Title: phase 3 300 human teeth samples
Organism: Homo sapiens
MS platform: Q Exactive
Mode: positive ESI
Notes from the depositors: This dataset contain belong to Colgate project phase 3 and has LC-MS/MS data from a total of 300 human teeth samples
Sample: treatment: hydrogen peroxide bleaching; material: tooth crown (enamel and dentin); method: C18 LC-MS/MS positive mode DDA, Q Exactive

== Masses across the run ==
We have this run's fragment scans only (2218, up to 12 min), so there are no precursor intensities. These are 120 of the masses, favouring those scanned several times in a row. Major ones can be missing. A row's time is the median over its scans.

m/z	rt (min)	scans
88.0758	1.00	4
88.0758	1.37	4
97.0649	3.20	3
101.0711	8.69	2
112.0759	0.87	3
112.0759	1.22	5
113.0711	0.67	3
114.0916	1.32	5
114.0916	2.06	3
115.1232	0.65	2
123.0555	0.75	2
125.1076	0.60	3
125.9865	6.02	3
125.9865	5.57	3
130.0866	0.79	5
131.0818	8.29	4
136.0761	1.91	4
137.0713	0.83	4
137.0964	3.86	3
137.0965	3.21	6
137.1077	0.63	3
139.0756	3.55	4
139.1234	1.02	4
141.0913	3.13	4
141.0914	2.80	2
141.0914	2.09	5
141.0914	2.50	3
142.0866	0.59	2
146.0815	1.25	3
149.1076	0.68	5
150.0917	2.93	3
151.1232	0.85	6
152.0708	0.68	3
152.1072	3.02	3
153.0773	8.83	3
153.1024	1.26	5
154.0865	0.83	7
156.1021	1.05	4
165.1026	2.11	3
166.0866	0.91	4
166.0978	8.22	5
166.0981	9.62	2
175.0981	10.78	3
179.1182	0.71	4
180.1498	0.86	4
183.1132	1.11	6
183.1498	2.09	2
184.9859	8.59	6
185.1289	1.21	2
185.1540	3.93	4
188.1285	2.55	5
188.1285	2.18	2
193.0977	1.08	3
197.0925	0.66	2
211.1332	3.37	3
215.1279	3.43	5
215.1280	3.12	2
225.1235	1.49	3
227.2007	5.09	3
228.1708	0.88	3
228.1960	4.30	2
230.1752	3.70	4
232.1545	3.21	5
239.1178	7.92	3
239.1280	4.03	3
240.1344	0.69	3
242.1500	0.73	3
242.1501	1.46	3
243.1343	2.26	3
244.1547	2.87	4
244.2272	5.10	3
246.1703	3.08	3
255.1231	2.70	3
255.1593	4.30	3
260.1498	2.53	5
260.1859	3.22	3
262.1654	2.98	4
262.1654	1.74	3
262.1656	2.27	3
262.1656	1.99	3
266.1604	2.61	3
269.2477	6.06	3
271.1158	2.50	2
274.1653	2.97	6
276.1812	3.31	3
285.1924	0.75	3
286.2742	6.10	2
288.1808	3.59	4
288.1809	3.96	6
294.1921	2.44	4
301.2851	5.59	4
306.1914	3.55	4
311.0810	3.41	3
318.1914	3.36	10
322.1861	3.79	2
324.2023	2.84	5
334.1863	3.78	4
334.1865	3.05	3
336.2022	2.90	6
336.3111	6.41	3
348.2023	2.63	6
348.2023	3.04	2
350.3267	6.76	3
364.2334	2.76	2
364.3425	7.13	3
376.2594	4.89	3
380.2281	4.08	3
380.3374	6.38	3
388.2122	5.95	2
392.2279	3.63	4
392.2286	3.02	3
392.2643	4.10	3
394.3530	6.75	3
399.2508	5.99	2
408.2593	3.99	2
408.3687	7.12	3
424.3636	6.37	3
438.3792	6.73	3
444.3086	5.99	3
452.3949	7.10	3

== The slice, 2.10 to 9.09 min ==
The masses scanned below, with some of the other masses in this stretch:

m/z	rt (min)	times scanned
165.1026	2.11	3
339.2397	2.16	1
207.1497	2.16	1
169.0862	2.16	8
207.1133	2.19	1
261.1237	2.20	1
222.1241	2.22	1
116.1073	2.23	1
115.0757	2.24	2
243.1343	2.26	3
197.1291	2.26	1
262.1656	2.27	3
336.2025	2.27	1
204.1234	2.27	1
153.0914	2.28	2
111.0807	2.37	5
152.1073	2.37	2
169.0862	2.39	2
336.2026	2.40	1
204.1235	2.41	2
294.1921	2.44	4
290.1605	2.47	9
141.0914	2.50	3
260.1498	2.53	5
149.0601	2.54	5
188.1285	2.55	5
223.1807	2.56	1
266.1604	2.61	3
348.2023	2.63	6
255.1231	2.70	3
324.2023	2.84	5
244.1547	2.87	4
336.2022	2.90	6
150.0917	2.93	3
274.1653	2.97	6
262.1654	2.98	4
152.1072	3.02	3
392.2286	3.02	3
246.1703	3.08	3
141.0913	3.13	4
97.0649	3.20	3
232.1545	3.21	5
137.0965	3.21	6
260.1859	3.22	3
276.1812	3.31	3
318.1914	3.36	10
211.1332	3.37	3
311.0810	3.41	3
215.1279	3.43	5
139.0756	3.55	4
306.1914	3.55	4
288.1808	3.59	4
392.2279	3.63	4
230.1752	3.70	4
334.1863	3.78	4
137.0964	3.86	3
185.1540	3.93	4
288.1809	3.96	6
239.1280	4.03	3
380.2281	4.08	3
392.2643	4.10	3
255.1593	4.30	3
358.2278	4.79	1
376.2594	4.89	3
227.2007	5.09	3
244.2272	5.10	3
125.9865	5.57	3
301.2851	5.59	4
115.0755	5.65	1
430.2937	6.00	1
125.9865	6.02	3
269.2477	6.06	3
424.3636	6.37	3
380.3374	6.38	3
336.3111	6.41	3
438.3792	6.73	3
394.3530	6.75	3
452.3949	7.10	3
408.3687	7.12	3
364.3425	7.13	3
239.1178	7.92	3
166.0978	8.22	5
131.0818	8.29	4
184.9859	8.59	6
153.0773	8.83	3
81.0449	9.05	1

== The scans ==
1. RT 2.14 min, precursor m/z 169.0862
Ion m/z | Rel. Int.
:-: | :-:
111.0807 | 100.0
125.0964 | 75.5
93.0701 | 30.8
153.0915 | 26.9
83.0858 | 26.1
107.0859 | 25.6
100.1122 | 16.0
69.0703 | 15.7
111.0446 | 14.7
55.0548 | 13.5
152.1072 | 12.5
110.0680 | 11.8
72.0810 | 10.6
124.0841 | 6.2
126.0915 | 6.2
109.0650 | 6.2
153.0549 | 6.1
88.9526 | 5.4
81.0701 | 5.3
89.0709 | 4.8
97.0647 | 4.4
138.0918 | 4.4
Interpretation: The ion is C9H13O3+. Estimated probability 0.99.
Fragment ions: 55.0548 C4H7+; 69.0703 C5H9+; 81.0701 C6H9+; 83.0858 C6H11+; 93.0701 C7H9+; 97.0647 C6H9O+; 107.0859 C8H11+; 109.0650 C7H9O+; 111.0446 C6H7O2+; 111.0807 C7H11O+; 125.0964 C8H13O+; 153.0549 C8H9O3+

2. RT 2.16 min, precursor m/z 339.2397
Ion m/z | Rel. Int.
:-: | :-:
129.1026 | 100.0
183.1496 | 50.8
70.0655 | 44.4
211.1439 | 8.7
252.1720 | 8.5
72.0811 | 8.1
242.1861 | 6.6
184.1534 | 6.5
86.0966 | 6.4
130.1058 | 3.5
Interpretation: Likely formula C17H30N4O3 ([M+H]+, ion C17H31N4O3+). Estimated probability 0.96. Likely class: Carboxylic acids and derivatives.
Fragment ions: 70.0655 C4H8N+; 72.0811 C4H10N+; 86.0966 C5H12N+; 129.1026 C6H13N2O+; 183.1496 C10H19N2O+; 211.1439 C11H19N2O2+; 242.1861 C12H24N3O2+; 252.1720 C13H22N3O2+

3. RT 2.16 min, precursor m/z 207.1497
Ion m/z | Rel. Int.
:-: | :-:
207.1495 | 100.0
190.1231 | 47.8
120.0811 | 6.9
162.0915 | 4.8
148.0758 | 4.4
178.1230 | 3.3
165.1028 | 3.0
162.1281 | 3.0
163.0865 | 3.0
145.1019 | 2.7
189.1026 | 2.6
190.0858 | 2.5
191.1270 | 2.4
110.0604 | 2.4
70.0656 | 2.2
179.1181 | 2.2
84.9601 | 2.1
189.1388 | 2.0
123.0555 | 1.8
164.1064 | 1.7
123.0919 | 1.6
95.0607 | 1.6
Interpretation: Likely formula C12H18N2O ([M+H]+, ion C12H19N2O+). Estimated probability 0.83.
Ranked candidates for C12H18N2O [M+H]+: O=C1NC2(CCCCC2)NC2=C1CCC2: 7%; O=C1NC2(CCCC2)NC2=C1CCCC2: 6%; Agrocybenine, CC1=C2NC(C)(C)CC2=NC(C)(C)C1=O: 5%; not listed: 82%
Fragment ions: 70.0656 C4H8N+; 110.0604 C6H8NO+; 120.0811 C8H10N+; 145.1019 C11H13+; 148.0758 C9H10NO+; 162.0915 C10H12NO+; 162.1281 C11H16N+; 163.0865 C9H11N2O+; 165.1028 C9H13N2O+; 178.1230 C11H16NO+; 179.1181 C10H15N2O+; 189.1388 C12H17N2+; 190.1231 C12H16NO+; 207.1495 C12H19N2O+ (precursor)

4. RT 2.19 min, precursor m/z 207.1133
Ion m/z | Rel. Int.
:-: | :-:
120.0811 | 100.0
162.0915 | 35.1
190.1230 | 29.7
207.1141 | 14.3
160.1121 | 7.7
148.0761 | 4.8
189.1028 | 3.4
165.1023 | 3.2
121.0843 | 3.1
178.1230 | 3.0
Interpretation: The ion is C11H15N2O2+. Estimated probability 1.00.
Ranked candidates for C11H14N2O2 [M+H]+: 2-acetamido-3-phenylpropanamide, CC(=O)NC(Cc1ccccc1)C(N)=O: 11%; not listed: 89%
Fragment ions: 120.0811 C8H10N+; 148.0761 C9H10NO+; 162.0915 C10H12NO+; 207.1141 C11H15N2O2+ (precursor)

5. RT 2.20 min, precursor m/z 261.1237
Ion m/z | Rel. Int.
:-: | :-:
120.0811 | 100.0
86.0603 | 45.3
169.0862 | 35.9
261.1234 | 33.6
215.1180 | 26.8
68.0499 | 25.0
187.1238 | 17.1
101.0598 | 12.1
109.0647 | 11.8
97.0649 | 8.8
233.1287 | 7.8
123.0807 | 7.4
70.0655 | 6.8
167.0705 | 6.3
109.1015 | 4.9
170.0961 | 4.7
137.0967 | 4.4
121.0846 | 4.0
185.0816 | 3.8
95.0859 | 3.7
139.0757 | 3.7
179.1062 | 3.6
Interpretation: The ion is C14H17N2O3+. Estimated probability 1.00. Likely class: Carboxylic acids and derivatives.
Fragment ions: 68.0499 C4H6N+; 70.0655 C4H8N+; 86.0603 C4H8NO+; 97.0649 C6H9O+; 101.0598 C5H9O2+; 109.0647 C7H9O+; 109.1015 C8H13+; 120.0811 C8H10N+; 137.0967 C9H13O+; 167.0705 C9H11O3+; 169.0862 C9H13O3+; 170.0961 C12H12N+; 187.1238 C12H15N2+; 215.1180 C13H15N2O+; 233.1287 C13H17N2O2+; 261.1234 C14H17N2O3+ (precursor)

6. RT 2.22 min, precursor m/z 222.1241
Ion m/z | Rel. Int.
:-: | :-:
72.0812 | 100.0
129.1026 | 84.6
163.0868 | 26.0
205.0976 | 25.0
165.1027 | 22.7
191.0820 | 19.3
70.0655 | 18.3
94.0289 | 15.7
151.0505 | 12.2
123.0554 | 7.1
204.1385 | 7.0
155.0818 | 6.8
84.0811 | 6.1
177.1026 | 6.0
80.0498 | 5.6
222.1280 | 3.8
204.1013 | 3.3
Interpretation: The ion is C11H16N3O2+. Estimated probability 0.96. Likely class: Carboxylic acids and derivatives.
Fragment ions: 70.0655 C4H8N+; 72.0812 C4H10N+; 80.0498 C5H6N+; 84.0811 C5H10N+; 94.0289 C5H4NO+; 123.0554 C6H7N2O+; 129.1026 C6H13N2O+; 151.0505 C7H7N2O2+; 155.0818 C7H11N2O2+; 163.0868 C9H11N2O+; 165.1027 C9H13N2O+; 177.1026 C10H13N2O+; 191.0820 C10H11N2O2+; 205.0976 C11H13N2O2+

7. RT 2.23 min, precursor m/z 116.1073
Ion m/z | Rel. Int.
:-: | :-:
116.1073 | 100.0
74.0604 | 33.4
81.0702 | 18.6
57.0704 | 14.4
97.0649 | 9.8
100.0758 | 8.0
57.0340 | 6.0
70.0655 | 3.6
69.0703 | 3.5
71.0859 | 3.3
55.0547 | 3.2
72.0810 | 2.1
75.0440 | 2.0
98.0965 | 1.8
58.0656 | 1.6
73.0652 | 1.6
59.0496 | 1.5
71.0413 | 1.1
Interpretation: The ion is C6H14NO+. Estimated probability 1.00.
Fragment ions: 55.0547 C4H7+; 57.0340 C3H5O+; 57.0704 C4H9+; 58.0656 C3H8N+; 59.0496 C3H7O+; 69.0703 C5H9+; 70.0655 C4H8N+; 71.0859 C5H11+; 72.0810 C4H10N+; 73.0652 C4H9O+; 74.0604 C3H8NO+; 81.0702 C6H9+; 98.0965 C6H12N+; 100.0758 C5H10NO+; 116.1073 C6H14NO+ (precursor)

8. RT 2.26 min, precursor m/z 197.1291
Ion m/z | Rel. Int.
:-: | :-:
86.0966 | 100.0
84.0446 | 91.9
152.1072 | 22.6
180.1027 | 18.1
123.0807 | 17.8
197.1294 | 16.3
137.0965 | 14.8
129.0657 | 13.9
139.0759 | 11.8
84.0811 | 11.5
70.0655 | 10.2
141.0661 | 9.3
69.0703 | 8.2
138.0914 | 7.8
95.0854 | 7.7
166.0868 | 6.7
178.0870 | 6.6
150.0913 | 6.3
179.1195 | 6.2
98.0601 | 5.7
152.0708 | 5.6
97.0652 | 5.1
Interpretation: The ion is C10H17N2O2+. Estimated probability 0.98.
Fragment ions: 69.0703 C5H9+; 70.0655 C4H8N+; 84.0446 C4H6NO+; 84.0811 C5H10N+; 86.0966 C5H12N+; 95.0854 C7H11+; 97.0652 C6H9O+; 98.0601 C5H8NO+; 129.0657 C5H9N2O2+; 137.0965 C9H13O+; 138.0914 C8H12NO+; 139.0759 C8H11O2+; 141.0661 C6H9N2O2+; 150.0913 C9H12NO+; 152.0708 C8H10NO2+; 152.1072 C9H14NO+; 166.0868 C9H12NO2+; 180.1027 C10H14NO2+; 197.1294 C10H17N2O2+ (precursor)

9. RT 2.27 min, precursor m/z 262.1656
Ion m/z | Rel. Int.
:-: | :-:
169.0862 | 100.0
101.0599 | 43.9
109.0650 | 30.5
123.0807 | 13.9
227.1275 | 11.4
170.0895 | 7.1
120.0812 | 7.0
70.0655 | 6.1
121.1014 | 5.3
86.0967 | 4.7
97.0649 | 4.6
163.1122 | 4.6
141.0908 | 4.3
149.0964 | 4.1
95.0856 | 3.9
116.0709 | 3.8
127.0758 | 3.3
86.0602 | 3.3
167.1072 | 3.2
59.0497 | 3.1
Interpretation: Likely formula C12H20O5 ([M+NH4]+, ion C12H24NO5+). Estimated probability 0.97.
Fragment ions: 97.0649 C6H9O+; 101.0599 C5H9O2+; 109.0650 C7H9O+; 121.1014 C9H13+; 141.0908 C8H13O2+; 149.0964 C10H13O+; 163.1122 C11H15O+; 169.0862 C9H13O3+; 227.1275 C12H19O4+

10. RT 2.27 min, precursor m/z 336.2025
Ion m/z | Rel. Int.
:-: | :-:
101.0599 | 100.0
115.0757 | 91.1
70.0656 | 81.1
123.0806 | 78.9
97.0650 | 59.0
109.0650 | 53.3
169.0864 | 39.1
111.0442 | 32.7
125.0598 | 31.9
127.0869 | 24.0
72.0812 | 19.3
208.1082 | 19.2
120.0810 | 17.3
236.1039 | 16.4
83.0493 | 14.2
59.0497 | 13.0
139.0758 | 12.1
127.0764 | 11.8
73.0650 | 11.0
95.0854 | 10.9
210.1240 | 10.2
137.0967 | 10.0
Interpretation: The ion is C15H30NO7+. Estimated probability 0.91.
Fragment ions: 59.0497 C3H7O+; 73.0650 C4H9O+; 83.0493 C5H7O+; 95.0854 C7H11+; 97.0650 C6H9O+; 101.0599 C5H9O2+; 109.0650 C7H9O+; 111.0442 C6H7O2+; 115.0757 C6H11O2+; 125.0598 C7H9O2+; 127.0764 C7H11O2+; 137.0967 C9H13O+; 139.0758 C8H11O2+; 169.0864 C9H13O3+; 236.1039 C13H16O4+•

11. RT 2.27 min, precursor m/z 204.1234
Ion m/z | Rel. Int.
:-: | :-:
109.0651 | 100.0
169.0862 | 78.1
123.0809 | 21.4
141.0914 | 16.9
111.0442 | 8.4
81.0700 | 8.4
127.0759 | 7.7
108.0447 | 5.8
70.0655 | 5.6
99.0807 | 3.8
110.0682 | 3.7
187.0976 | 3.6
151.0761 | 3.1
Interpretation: The ion is C9H18NO4+. Estimated probability 1.00. Likely class: Lactones.
Fragment ions: 81.0700 C6H9+; 109.0651 C7H9O+; 111.0442 C6H7O2+; 127.0759 C7H11O2+; 141.0914 C8H13O2+; 169.0862 C9H13O3+

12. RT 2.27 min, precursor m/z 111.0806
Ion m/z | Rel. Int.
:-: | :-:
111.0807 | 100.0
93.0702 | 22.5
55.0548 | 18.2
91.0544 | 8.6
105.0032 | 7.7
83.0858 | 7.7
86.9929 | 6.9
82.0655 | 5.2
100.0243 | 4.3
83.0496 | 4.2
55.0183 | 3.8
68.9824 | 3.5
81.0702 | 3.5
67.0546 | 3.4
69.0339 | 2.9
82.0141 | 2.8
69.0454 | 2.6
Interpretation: The ion is C7H11O+. Estimated probability 1.00.
Fragment ions: 55.0183 C3H3O+; 55.0548 C4H7+; 67.0546 C5H7+; 69.0339 C4H5O+; 81.0702 C6H9+; 83.0496 C5H7O+; 83.0858 C6H11+; 93.0702 C7H9+; 111.0807 C7H11O+ (precursor)

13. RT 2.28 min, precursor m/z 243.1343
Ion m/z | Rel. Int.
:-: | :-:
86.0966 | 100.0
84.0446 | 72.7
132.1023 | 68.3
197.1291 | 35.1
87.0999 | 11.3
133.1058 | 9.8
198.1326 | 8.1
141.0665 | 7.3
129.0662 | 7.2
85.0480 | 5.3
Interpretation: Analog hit: Pyroglutamylvaline | CC(C)C(NC(=O)C1CCC(=O)N1)C(=O)O | [M+H]+ | delta +14.0157 | +CH2. That gives C11H18N2O4 ([M+H]+). Suggests one more CH2 (methylated form or homolog). The formula is firmer than the structure.
Fragment ions: 84.0446 C4H6NO+; 86.0966 C5H12N+; 129.0662 C5H9N2O2+; 132.1023 C6H14NO2+; 197.1291 C10H17N2O2+

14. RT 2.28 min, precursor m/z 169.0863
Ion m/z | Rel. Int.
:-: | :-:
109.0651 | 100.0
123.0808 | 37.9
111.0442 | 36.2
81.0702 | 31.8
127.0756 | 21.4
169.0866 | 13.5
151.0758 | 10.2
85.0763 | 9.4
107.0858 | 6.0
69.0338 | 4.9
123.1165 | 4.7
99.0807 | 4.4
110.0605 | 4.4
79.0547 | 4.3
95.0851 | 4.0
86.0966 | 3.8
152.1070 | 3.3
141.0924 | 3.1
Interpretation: The ion is C9H13O3+. Estimated probability 1.00.
Fragment ions: 69.0338 C4H5O+; 79.0547 C6H7+; 81.0702 C6H9+; 95.0851 C7H11+; 99.0807 C6H11O+; 107.0858 C8H11+; 109.0651 C7H9O+; 111.0442 C6H7O2+; 127.0756 C7H11O2+; 151.0758 C9H11O2+; 169.0866 C9H13O3+ (precursor)

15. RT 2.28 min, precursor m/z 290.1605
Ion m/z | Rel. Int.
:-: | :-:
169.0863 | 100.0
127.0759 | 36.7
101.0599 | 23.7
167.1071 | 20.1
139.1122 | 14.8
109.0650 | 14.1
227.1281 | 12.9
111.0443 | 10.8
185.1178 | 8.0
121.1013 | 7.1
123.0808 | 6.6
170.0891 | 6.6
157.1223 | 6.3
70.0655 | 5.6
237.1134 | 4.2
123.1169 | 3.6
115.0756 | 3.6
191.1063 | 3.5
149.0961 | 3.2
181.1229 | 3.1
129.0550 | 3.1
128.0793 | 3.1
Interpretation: Likely formula C13H20O6 ([M+NH4]+, ion C13H24NO6+). Estimated probability 0.92.
Ranked candidates for C13H20O6 [M+NH4]+: 6,8-dioxotridecanedioic acid, O=C(O)CCCCC(=O)CC(=O)CCCCC(=O)O: 5%; CCC1CC(=O)OC(C)CC(=O)OC(C)CC(=O)O1: 3%; CC(C)(CC(=O)CC(=O)CC(C)(C)C(=O)O)C(=O)O (in silico): 3%; not listed: 89%
Fragment ions: 101.0599 C5H9O2+; 109.0650 C7H9O+; 111.0443 C6H7O2+; 121.1013 C9H13+; 127.0759 C7H11O2+; 139.1122 C9H15O+; 157.1223 C9H17O2+; 167.1071 C10H15O2+; 169.0863 C9H13O3+; 185.1178 C10H17O3+; 227.1281 C12H19O4+; 237.1134 C13H17O4+

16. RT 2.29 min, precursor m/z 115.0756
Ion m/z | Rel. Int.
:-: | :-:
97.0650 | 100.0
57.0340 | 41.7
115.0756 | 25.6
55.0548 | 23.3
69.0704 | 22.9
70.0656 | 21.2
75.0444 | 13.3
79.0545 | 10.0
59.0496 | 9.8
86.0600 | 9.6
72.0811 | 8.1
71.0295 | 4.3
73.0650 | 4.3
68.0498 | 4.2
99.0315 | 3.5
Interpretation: The ion is best explained as C6H11O2+.
Fragment ions: 55.0548 C4H7+; 57.0340 C3H5O+; 59.0496 C3H7O+; 69.0704 C5H9+; 73.0650 C4H9O+; 75.0444 C3H7O2+; 79.0545 C6H7+; 97.0650 C6H9O+; 115.0756 C6H11O2+ (precursor)

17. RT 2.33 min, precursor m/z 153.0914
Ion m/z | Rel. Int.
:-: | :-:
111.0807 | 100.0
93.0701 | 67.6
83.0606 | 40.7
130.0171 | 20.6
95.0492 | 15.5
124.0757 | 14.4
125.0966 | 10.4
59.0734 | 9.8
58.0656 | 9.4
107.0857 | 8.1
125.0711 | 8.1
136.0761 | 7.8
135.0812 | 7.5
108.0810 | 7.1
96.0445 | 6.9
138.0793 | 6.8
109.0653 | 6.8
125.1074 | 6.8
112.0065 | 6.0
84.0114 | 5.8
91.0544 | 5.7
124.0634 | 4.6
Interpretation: The ion is C9H13O2+. Estimated probability 0.99.
Fragment ions: 91.0544 C7H7+; 93.0701 C7H9+; 95.0492 C6H7O+; 107.0857 C8H11+; 109.0653 C7H9O+; 111.0807 C7H11O+; 125.0966 C8H13O+; 135.0812 C9H11O+

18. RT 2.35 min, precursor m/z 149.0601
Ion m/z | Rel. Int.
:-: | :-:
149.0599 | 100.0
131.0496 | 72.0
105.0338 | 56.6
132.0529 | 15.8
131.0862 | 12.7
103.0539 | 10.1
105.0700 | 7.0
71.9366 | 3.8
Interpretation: Likely formula C9H8O2 ([M+H]+, ion C9H9O2+). Estimated probability 0.98.
Fragment ions: 103.0539 C8H7+; 105.0338 C7H5O+; 105.0700 C8H9+; 131.0496 C9H7O+; 149.0599 C9H9O2+ (precursor)

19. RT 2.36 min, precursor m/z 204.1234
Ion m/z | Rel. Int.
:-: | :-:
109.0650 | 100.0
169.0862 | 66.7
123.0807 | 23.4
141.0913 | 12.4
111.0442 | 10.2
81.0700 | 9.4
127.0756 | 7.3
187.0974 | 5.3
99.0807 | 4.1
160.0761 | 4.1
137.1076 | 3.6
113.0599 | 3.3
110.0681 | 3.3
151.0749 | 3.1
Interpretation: The ion is C9H18NO4+. Estimated probability 1.00. Likely class: Lactones.
Fragment ions: 81.0700 C6H9+; 99.0807 C6H11O+; 109.0650 C7H9O+; 111.0442 C6H7O2+; 127.0756 C7H11O2+; 141.0913 C8H13O2+; 169.0862 C9H13O3+; 187.0974 C9H15O4+

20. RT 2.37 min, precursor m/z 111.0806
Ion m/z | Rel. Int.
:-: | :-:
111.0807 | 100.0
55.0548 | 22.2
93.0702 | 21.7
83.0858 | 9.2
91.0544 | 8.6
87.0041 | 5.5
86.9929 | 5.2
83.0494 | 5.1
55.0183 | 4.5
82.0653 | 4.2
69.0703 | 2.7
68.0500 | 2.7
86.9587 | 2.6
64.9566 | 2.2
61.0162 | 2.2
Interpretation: The ion is C7H11O+. Estimated probability 0.99.
Fragment ions: 55.0183 C3H3O+; 55.0548 C4H7+; 69.0703 C5H9+; 83.0494 C5H7O+; 83.0858 C6H11+; 93.0702 C7H9+; 111.0807 C7H11O+ (precursor)

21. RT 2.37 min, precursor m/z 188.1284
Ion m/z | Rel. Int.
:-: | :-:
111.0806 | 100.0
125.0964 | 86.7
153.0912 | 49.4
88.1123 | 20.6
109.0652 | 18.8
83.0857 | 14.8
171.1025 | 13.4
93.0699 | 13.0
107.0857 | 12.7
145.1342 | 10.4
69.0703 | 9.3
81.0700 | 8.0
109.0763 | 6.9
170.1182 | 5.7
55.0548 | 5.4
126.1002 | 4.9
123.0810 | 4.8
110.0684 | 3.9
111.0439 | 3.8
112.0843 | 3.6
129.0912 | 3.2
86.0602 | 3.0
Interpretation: The ion is C9H18NO3+. Estimated probability 1.00. Likely class: Lactones.
Fragment ions: 55.0548 C4H7+; 69.0703 C5H9+; 81.0700 C6H9+; 83.0857 C6H11+; 93.0699 C7H9+; 107.0857 C8H11+; 109.0652 C7H9O+; 111.0806 C7H11O+; 125.0964 C8H13O+; 153.0912 C9H13O2+; 170.1182 C9H16NO2+; 171.1025 C9H15O3+

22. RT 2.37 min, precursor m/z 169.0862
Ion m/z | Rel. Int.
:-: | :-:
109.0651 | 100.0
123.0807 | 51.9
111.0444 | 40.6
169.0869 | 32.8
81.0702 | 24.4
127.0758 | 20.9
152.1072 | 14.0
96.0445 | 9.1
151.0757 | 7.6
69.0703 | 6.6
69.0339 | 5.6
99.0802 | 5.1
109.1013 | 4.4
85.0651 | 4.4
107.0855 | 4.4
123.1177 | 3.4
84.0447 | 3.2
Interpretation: The ion is C9H13O3+. Estimated probability 1.00.
Fragment ions: 69.0339 C4H5O+; 69.0703 C5H9+; 81.0702 C6H9+; 85.0651 C5H9O+; 99.0802 C6H11O+; 107.0855 C8H11+; 109.0651 C7H9O+; 111.0444 C6H7O2+; 127.0758 C7H11O2+; 151.0757 C9H11O2+; 169.0869 C9H13O3+ (precursor)

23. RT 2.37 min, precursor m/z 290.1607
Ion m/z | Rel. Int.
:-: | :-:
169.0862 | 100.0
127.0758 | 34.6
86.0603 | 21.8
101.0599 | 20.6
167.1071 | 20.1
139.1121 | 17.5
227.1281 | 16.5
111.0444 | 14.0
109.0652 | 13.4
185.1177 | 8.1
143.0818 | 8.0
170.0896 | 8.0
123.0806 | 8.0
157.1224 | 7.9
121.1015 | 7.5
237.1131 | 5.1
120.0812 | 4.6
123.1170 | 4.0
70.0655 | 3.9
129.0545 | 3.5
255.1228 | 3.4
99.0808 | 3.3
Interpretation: The ion is C13H24NO6+. Estimated probability 0.99.
Fragment ions: 101.0599 C5H9O2+; 109.0652 C7H9O+; 111.0444 C6H7O2+; 121.1015 C9H13+; 127.0758 C7H11O2+; 139.1121 C9H15O+; 157.1224 C9H17O2+; 167.1071 C10H15O2+; 169.0862 C9H13O3+; 185.1177 C10H17O3+; 227.1281 C12H19O4+; 237.1131 C13H17O4+

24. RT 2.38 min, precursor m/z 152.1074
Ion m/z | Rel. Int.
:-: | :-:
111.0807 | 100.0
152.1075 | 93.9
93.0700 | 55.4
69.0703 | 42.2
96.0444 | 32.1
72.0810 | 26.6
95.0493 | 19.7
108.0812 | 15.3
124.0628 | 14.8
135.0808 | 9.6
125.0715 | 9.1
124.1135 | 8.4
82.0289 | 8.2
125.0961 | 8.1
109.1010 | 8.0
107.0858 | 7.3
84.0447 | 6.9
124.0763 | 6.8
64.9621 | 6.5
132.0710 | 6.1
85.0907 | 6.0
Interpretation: The ion is C9H14NO+. Estimated probability 0.98.
Fragment ions: 69.0703 C5H9+; 72.0810 C4H10N+; 82.0289 C4H4NO+; 84.0447 C4H6NO+; 93.0700 C7H9+; 95.0493 C6H7O+; 96.0444 C5H6NO+; 107.0858 C8H11+; 108.0812 C7H10N+; 109.1010 C8H13+; 111.0807 C7H11O+; 124.0763 C7H10NO+; 125.0961 C8H13O+; 135.0808 C9H11O+; 152.1075 C9H14NO+ (precursor)

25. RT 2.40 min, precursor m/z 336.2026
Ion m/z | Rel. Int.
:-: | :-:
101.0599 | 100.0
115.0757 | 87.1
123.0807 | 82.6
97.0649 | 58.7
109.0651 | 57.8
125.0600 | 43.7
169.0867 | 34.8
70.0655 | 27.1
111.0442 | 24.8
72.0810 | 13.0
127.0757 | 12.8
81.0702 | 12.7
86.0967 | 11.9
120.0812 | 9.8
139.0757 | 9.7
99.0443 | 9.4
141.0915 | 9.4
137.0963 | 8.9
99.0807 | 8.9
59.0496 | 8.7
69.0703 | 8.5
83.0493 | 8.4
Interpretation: The ion is C15H30NO7+. Estimated probability 0.91.
Fragment ions: 59.0496 C3H7O+; 69.0703 C5H9+; 81.0702 C6H9+; 83.0493 C5H7O+; 97.0649 C6H9O+; 99.0443 C5H7O2+; 99.0807 C6H11O+; 101.0599 C5H9O2+; 109.0651 C7H9O+; 111.0442 C6H7O2+; 115.0757 C6H11O2+; 125.0600 C7H9O2+; 127.0757 C7H11O2+; 137.0963 C9H13O+; 139.0757 C8H11O2+; 141.0915 C8H13O2+; 169.0867 C9H13O3+

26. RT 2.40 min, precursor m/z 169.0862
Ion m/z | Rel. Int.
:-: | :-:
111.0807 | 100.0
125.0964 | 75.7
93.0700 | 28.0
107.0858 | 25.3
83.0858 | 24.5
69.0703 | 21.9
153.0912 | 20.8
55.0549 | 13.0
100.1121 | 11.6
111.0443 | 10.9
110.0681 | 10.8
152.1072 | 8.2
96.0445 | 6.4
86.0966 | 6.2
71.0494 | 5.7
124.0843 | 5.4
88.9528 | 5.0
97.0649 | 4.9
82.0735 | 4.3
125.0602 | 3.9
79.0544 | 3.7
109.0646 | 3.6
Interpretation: The ion is C9H13O3+. Estimated probability 1.00.
Fragment ions: 55.0549 C4H7+; 69.0703 C5H9+; 71.0494 C4H7O+; 83.0858 C6H11+; 93.0700 C7H9+; 97.0649 C6H9O+; 107.0858 C8H11+; 111.0443 C6H7O2+; 111.0807 C7H11O+; 125.0964 C8H13O+

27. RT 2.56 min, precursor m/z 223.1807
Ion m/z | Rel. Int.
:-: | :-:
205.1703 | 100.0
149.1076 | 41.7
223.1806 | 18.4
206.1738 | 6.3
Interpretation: Likely formula C13H22N2O ([M+H]+, ion C13H23N2O+). Estimated probability 0.75.
Fragment ions: 149.1076 C9H13N2+; 205.1703 C13H21N2+; 223.1806 C13H23N2O+ (precursor)

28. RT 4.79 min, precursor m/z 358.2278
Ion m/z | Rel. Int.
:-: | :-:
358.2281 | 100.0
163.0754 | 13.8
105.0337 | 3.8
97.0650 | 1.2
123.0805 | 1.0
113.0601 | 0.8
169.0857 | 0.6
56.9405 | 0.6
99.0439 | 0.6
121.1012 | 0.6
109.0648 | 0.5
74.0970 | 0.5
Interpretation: By mass alone: 113.0601 C6H9O2+, 97.0650 C6H9O+. Formula: undetermined. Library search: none.

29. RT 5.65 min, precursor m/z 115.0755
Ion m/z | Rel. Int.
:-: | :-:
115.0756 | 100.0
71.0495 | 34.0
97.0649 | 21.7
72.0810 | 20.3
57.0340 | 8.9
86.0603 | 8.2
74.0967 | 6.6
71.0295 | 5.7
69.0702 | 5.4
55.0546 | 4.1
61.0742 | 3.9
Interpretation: Likely formula C6H10O2 ([M+H]+, ion C6H11O2+). Estimated probability 0.85.
Ranked candidates for C6H10O2 [M+H]+: 2,3-hexanedione, CCCC(=O)C(C)=O: 19%; Hexane-2,5-dione, CC(=O)CCC(C)=O: 8%; ethenyl butanoate, C=COC(=O)CCC: 5%; not listed: 68%
Fragment ions: 55.0546 C4H7+; 57.0340 C3H5O+; 69.0702 C5H9+; 71.0495 C4H7O+; 97.0649 C6H9O+; 115.0756 C6H11O2+ (precursor)

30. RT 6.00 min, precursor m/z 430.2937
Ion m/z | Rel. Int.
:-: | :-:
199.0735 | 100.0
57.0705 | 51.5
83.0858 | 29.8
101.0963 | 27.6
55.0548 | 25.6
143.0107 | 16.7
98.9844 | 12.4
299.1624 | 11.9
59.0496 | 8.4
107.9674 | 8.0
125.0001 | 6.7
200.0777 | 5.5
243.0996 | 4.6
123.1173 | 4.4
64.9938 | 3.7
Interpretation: Ion formula probably C19H45NO7P+. Estimated probability 0.61.
Fragment ions: 55.0548 C4H7+; 57.0705 C4H9+; 59.0496 C3H7O+; 83.0858 C6H11+; 98.9844 H4O4P+; 101.0963 C6H13O+; 123.1173 C9H15+; 125.0001 C2H6O4P+; 143.0107 C2H8O5P+; 199.0735 C6H16O5P+; 243.0996 C8H20O6P+; 299.1624 C12H28O6P+

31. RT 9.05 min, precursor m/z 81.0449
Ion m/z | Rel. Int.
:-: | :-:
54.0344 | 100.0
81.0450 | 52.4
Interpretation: Ion formula probably C4H5N2+. Possibly formed in the source. Estimated probability 0.78.
Fragment ions: 54.0344 C3H4N+; 81.0450 C4H5N2+ (precursor)

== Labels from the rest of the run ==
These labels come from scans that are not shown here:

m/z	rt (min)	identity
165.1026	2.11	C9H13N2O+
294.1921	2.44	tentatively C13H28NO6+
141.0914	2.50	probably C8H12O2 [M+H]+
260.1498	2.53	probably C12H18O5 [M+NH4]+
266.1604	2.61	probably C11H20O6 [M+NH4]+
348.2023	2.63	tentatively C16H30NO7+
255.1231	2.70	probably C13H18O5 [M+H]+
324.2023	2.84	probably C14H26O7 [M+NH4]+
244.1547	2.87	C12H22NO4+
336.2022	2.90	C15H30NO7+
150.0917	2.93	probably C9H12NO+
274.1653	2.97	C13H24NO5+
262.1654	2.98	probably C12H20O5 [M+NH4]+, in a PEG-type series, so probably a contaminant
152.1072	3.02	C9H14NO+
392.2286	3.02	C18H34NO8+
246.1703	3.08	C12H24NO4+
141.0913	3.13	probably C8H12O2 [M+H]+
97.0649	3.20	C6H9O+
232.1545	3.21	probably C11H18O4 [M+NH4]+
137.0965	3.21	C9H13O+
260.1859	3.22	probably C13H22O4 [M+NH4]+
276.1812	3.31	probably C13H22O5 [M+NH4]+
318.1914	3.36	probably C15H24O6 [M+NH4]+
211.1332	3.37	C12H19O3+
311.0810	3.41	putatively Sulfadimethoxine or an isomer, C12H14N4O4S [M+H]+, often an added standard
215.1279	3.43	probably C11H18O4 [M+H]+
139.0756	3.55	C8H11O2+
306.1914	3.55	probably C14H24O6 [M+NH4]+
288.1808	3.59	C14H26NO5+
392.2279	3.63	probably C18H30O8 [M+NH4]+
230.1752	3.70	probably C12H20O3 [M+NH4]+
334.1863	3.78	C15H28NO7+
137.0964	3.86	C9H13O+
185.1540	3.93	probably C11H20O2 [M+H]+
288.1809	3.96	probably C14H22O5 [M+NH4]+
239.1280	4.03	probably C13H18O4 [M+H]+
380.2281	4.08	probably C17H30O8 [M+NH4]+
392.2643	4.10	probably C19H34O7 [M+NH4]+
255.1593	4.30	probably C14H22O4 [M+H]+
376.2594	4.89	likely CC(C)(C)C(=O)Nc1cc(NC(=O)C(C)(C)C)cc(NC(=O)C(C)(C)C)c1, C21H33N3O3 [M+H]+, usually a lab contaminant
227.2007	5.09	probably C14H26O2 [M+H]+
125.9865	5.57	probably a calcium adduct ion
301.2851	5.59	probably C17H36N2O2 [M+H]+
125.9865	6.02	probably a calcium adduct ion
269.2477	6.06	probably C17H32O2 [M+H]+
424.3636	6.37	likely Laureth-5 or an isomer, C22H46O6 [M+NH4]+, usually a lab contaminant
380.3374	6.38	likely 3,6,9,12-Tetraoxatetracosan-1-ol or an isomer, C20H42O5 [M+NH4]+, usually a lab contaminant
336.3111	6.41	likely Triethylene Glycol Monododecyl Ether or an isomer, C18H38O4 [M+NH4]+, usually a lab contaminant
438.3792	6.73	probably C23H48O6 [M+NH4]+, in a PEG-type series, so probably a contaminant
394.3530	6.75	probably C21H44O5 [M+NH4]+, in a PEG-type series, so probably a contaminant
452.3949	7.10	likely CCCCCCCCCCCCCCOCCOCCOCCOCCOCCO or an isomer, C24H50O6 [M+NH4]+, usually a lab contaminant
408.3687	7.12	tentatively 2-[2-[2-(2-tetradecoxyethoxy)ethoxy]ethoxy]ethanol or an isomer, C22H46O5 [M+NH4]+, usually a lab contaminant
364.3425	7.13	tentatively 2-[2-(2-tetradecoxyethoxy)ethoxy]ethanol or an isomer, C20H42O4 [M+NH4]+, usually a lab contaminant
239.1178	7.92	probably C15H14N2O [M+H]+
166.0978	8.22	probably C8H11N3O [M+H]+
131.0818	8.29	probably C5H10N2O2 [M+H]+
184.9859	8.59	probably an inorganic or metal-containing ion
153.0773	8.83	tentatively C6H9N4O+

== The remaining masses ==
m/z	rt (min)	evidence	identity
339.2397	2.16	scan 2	probably C17H30N4O3 [M+H]+
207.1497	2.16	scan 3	probably C12H18N2O [M+H]+
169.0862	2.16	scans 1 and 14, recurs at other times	C9H13O3+ (perhaps background, or a peak's tail)
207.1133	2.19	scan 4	C11H15N2O2+
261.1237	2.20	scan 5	C14H17N2O3+
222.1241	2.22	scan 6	C11H16N3O2+
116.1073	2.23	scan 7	C6H14NO+
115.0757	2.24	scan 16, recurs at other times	C6H11O2+ (perhaps background, or a peak's tail)
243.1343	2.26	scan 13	probably C11H18N2O4 [M+H]+
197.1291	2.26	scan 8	C10H17N2O2+
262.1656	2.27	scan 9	probably C12H20O5 [M+NH4]+
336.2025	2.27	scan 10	C15H30NO7+
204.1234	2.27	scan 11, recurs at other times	C9H18NO4+ (perhaps background, or a peak's tail)
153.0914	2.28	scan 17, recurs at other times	C9H13O2+ (perhaps background, or a peak's tail)
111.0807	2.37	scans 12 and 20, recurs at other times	C7H11O+ (perhaps background, or a peak's tail)
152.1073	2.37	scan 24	C9H14NO+
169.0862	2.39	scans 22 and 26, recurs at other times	C9H13O3+ (perhaps background, or a peak's tail)
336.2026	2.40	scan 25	C15H30NO7+
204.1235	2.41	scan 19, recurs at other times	C9H18NO4+ (perhaps background, or a peak's tail)
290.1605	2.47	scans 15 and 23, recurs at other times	probably C13H20O6 [M+NH4]+ (perhaps background, or a peak's tail)
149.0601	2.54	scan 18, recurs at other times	probably C9H8O2 [M+H]+ (perhaps background, or a peak's tail)
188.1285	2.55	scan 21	C9H18NO3+
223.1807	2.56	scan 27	probably C13H22N2O [M+H]+
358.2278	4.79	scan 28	unlabelled
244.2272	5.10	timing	probably [M+NH4]+ of the molecule that gives 227.2007 (C14H26O2)
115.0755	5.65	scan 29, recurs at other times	probably C6H10O2 [M+H]+ (perhaps background, or a peak's tail)
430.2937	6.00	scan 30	tentatively C19H45NO7P+
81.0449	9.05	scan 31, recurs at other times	tentatively C4H5N2+ (perhaps background, or a peak's tail)

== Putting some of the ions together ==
- At 5.09 min, 2 masses probably come from one molecule, C14H26O2: 227.2007 [M+H]+ and 244.2272 [M+NH4]+.